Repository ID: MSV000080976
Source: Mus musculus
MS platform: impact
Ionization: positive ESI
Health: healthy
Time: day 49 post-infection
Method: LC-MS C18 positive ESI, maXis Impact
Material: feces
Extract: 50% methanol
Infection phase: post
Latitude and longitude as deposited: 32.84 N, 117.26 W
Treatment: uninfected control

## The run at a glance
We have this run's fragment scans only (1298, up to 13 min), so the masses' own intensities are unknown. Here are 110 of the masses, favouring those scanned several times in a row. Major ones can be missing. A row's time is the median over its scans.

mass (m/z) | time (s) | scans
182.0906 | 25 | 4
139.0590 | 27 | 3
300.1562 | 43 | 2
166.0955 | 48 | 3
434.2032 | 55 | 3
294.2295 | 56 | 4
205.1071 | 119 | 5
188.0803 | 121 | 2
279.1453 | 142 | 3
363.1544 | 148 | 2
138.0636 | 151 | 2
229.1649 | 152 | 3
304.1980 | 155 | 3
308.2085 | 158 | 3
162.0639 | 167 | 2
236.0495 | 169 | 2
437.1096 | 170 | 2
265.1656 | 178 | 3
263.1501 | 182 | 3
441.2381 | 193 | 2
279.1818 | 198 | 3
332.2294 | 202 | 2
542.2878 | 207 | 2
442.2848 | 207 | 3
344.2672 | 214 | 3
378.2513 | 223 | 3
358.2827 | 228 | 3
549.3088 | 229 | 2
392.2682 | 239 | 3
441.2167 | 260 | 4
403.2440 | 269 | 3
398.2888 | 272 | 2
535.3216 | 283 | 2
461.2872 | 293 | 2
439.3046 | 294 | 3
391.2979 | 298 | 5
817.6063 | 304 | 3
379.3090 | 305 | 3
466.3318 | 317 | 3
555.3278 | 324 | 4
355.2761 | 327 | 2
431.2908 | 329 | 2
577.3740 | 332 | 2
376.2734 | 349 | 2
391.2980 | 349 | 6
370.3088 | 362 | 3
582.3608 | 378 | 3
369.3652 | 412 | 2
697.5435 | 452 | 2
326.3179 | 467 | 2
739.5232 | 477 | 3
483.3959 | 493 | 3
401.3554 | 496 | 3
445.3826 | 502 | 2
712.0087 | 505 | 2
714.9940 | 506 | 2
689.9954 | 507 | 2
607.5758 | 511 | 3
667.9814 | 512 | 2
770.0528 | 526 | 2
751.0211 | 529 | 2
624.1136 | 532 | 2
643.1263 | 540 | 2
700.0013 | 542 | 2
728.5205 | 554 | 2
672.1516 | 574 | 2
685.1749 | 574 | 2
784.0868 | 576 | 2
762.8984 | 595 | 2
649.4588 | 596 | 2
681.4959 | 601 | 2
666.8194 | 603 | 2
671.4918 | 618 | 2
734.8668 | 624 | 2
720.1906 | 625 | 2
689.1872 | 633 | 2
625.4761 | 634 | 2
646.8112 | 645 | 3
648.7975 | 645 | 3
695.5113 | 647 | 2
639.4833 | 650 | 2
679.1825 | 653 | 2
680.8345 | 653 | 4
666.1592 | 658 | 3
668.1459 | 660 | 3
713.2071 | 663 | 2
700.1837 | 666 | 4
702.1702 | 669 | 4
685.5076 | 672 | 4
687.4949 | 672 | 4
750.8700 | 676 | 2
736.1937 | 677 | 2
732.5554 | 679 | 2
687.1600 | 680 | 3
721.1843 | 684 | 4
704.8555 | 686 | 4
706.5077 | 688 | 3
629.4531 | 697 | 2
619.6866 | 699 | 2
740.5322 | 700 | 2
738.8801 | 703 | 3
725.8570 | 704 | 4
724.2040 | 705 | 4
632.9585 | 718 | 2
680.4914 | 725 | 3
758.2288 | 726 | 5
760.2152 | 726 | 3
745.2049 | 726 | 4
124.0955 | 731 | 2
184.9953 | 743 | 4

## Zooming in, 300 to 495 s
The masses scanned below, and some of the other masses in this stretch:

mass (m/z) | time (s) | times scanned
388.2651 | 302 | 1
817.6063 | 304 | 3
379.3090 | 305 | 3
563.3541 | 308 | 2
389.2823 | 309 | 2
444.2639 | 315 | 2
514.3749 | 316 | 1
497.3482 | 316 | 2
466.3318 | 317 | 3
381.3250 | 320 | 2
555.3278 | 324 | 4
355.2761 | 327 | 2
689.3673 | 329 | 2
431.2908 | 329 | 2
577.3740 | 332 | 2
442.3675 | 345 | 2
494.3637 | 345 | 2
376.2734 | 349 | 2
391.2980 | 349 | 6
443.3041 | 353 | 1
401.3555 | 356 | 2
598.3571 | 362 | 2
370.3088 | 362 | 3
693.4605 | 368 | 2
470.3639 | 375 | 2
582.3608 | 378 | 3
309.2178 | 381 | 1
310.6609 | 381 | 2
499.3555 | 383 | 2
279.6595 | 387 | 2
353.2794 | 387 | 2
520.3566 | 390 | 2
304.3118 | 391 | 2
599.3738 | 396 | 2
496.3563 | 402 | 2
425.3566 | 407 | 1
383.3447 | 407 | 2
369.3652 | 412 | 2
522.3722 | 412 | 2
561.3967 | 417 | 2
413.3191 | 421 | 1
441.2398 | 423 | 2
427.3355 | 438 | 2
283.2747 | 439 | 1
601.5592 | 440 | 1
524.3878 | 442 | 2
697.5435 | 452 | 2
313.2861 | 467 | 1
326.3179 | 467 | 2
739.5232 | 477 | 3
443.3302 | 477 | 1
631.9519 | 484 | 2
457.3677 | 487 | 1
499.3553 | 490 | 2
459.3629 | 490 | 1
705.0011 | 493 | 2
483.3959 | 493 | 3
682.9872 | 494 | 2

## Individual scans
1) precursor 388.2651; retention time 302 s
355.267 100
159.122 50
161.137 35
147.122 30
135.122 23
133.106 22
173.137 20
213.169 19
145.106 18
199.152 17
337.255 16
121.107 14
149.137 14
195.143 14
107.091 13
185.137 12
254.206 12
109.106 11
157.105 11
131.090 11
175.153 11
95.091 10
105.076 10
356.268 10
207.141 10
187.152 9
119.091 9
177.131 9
Tentative formulas, best first: C19H38N3O3S+, score 0.10. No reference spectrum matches.

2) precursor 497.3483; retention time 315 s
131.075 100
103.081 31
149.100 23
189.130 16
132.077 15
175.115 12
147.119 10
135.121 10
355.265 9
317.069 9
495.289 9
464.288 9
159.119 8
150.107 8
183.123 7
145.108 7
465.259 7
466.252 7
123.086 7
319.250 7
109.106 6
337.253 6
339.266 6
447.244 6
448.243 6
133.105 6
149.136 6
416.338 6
Small ions: 147.119 C11H15+, 145.108 C5H13N4O+. No formula scored well. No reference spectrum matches.

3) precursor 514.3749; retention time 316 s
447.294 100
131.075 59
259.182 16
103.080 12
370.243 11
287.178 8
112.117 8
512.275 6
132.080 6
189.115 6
Tentative composition C28H52NO7+.

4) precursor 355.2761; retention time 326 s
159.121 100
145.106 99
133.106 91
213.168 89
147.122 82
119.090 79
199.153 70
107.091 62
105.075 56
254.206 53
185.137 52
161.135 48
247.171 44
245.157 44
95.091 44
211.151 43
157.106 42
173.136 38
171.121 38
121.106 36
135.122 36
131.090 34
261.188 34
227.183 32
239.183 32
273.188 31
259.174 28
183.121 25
Tentative formulas, best first: C20H39N2OS+, score 0.11. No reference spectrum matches.

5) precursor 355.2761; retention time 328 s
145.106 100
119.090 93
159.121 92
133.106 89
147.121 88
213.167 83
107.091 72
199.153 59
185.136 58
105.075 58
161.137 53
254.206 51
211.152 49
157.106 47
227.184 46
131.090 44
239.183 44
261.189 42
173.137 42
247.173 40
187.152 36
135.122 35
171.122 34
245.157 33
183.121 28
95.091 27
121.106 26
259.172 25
Tentative formulas, best first: C20H39N2OS+, score 0.11. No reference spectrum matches.

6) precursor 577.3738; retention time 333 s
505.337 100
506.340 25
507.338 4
Tentative formulas, best first: C33H53O8+, score 0.16. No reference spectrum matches.

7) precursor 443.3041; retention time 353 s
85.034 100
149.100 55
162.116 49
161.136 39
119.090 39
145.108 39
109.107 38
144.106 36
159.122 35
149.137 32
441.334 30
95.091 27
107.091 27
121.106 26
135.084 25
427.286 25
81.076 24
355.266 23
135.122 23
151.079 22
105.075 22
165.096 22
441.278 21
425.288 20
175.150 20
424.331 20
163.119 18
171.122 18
Small ions: 145.108 C5H13N4O+. No formula scored well. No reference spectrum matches.

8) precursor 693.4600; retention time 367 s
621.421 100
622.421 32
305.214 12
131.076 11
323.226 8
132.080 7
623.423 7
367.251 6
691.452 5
Tentative formulas, best first: C39H65O10+, score 0.26. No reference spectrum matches.

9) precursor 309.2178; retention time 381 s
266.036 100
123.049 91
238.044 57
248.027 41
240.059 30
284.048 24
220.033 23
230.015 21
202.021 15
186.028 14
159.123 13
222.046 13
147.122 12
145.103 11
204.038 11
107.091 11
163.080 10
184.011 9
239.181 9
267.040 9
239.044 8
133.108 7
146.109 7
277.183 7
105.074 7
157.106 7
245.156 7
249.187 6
Reads as calcium adduct ion (CaC11H33N4O3+). Estimated probability 0.54.

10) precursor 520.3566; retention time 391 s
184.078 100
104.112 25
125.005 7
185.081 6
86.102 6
Tentative formulas, best first: C30H51NO4P+, score 0.13. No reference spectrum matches.

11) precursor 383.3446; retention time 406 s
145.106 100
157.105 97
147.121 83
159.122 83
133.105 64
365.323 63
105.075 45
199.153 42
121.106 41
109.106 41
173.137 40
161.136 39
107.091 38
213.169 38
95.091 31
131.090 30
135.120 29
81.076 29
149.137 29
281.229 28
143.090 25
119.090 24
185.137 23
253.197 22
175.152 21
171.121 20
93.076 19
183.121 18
Tentative composition C26H43N2+. The call may need more than this one scan. Some main peaks are unassigned, so the spectrum may be mixed.

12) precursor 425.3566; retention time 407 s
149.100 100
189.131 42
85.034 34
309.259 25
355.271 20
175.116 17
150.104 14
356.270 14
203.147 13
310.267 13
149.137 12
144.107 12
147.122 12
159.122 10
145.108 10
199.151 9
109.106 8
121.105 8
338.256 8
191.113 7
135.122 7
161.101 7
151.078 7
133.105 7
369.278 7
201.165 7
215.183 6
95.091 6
Small ions: 145.108 C5H13N4O+. No formula scored well. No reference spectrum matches.

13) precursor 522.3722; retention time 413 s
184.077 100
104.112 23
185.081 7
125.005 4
Tentative formulas, best first: C29H52N3O3S+, score 0.09. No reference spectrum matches.

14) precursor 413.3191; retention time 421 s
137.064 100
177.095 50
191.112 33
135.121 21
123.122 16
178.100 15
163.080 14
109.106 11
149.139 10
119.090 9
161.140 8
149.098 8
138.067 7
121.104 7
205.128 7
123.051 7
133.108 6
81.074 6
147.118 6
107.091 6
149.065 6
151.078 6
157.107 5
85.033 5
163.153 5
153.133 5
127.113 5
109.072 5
Small ions: 161.140 C6H17N4O+, 149.139 C5H17N4O+, 147.118 C11H15+. No formula scored well. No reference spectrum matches.

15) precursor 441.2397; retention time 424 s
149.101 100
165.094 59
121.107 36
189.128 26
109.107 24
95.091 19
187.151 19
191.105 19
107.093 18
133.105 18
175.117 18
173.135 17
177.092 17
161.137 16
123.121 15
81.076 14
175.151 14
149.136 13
Tentative composition C20H33N4O7+. The call may need more than this one scan.

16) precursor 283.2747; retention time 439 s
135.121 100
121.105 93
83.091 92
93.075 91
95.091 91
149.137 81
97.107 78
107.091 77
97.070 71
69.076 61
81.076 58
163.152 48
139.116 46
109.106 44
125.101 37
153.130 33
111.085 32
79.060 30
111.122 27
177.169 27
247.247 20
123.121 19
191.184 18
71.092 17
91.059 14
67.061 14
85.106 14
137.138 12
Tentative composition C17H35N2O+. The call may need more than this one scan. Some main peaks are unassigned, so the spectrum may be mixed.

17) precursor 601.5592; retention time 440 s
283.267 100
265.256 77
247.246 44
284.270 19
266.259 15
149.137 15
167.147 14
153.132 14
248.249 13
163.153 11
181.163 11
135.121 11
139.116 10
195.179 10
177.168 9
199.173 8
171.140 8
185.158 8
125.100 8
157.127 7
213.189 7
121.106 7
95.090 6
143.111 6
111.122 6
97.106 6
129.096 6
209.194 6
Small ions: 171.140 C10H19O2+. Tentative formulas, best first: C40H73O3+, score 0.29. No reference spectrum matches.

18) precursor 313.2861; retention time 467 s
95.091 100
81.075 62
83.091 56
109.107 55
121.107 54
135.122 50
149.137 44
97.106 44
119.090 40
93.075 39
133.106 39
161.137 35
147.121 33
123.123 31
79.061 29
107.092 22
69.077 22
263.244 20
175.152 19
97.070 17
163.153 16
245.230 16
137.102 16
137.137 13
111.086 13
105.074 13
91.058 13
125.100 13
Tentative composition C18H37N2O2+. A better scan would help confirm this. Some main peaks are unassigned, so the spectrum may be mixed.

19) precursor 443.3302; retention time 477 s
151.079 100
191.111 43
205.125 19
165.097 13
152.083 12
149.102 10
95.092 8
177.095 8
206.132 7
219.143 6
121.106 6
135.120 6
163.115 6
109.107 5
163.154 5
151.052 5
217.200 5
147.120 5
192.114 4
Tentative formulas, best first: C24H47N2O3S+, score 0.12. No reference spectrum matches.

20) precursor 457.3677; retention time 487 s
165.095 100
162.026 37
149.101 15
Tentative composition C30H49O3+. A better scan would help confirm this.

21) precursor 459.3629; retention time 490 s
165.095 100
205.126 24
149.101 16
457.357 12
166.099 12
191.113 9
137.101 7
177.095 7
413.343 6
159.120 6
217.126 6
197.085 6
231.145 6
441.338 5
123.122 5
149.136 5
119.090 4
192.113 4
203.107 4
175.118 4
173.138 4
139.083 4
Tentative formulas, best first: C25H51N2O3S+, score 0.15. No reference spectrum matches.

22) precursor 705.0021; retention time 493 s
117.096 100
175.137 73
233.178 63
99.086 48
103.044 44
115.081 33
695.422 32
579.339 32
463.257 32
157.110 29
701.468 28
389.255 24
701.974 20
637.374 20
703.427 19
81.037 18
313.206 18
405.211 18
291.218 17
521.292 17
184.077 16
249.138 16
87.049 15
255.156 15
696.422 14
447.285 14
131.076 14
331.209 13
No formula scored well. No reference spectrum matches.

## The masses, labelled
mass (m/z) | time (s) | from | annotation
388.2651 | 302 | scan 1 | unknown
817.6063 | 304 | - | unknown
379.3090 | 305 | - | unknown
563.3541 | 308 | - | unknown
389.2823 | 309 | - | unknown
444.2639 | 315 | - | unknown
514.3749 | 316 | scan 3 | tentatively C28H52NO7+
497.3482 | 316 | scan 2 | unknown
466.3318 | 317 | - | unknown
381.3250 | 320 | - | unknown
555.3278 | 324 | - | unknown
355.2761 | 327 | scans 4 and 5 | unknown
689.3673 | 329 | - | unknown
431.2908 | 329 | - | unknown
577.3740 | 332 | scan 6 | unknown
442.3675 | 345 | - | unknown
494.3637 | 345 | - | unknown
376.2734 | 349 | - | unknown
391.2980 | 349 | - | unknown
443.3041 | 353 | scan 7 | unknown
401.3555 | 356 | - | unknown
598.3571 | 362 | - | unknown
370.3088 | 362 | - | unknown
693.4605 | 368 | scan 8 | unknown
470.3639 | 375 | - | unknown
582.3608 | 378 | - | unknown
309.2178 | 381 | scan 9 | probably a calcium adduct ion
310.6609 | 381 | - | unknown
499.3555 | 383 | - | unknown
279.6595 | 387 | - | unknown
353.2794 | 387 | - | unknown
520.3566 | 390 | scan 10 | unknown
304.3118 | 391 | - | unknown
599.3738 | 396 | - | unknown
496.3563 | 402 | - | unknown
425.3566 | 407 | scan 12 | unknown
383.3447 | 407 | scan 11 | tentatively C26H43N2+ (the spectrum may be mixed)
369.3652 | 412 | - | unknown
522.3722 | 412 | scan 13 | unknown
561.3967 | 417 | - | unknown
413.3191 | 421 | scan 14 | unknown
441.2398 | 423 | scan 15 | tentatively C20H33N4O7+
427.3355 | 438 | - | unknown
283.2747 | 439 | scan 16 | tentatively C17H35N2O+ (the spectrum may be mixed)
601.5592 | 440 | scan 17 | unknown
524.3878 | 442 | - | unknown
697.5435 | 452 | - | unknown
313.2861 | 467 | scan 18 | tentatively C18H37N2O2+ (the spectrum may be mixed)
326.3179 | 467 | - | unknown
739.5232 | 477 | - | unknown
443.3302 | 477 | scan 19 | unknown
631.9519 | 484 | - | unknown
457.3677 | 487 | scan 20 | tentatively C30H49O3+
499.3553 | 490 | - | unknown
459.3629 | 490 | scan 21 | unknown
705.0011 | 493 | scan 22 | unknown
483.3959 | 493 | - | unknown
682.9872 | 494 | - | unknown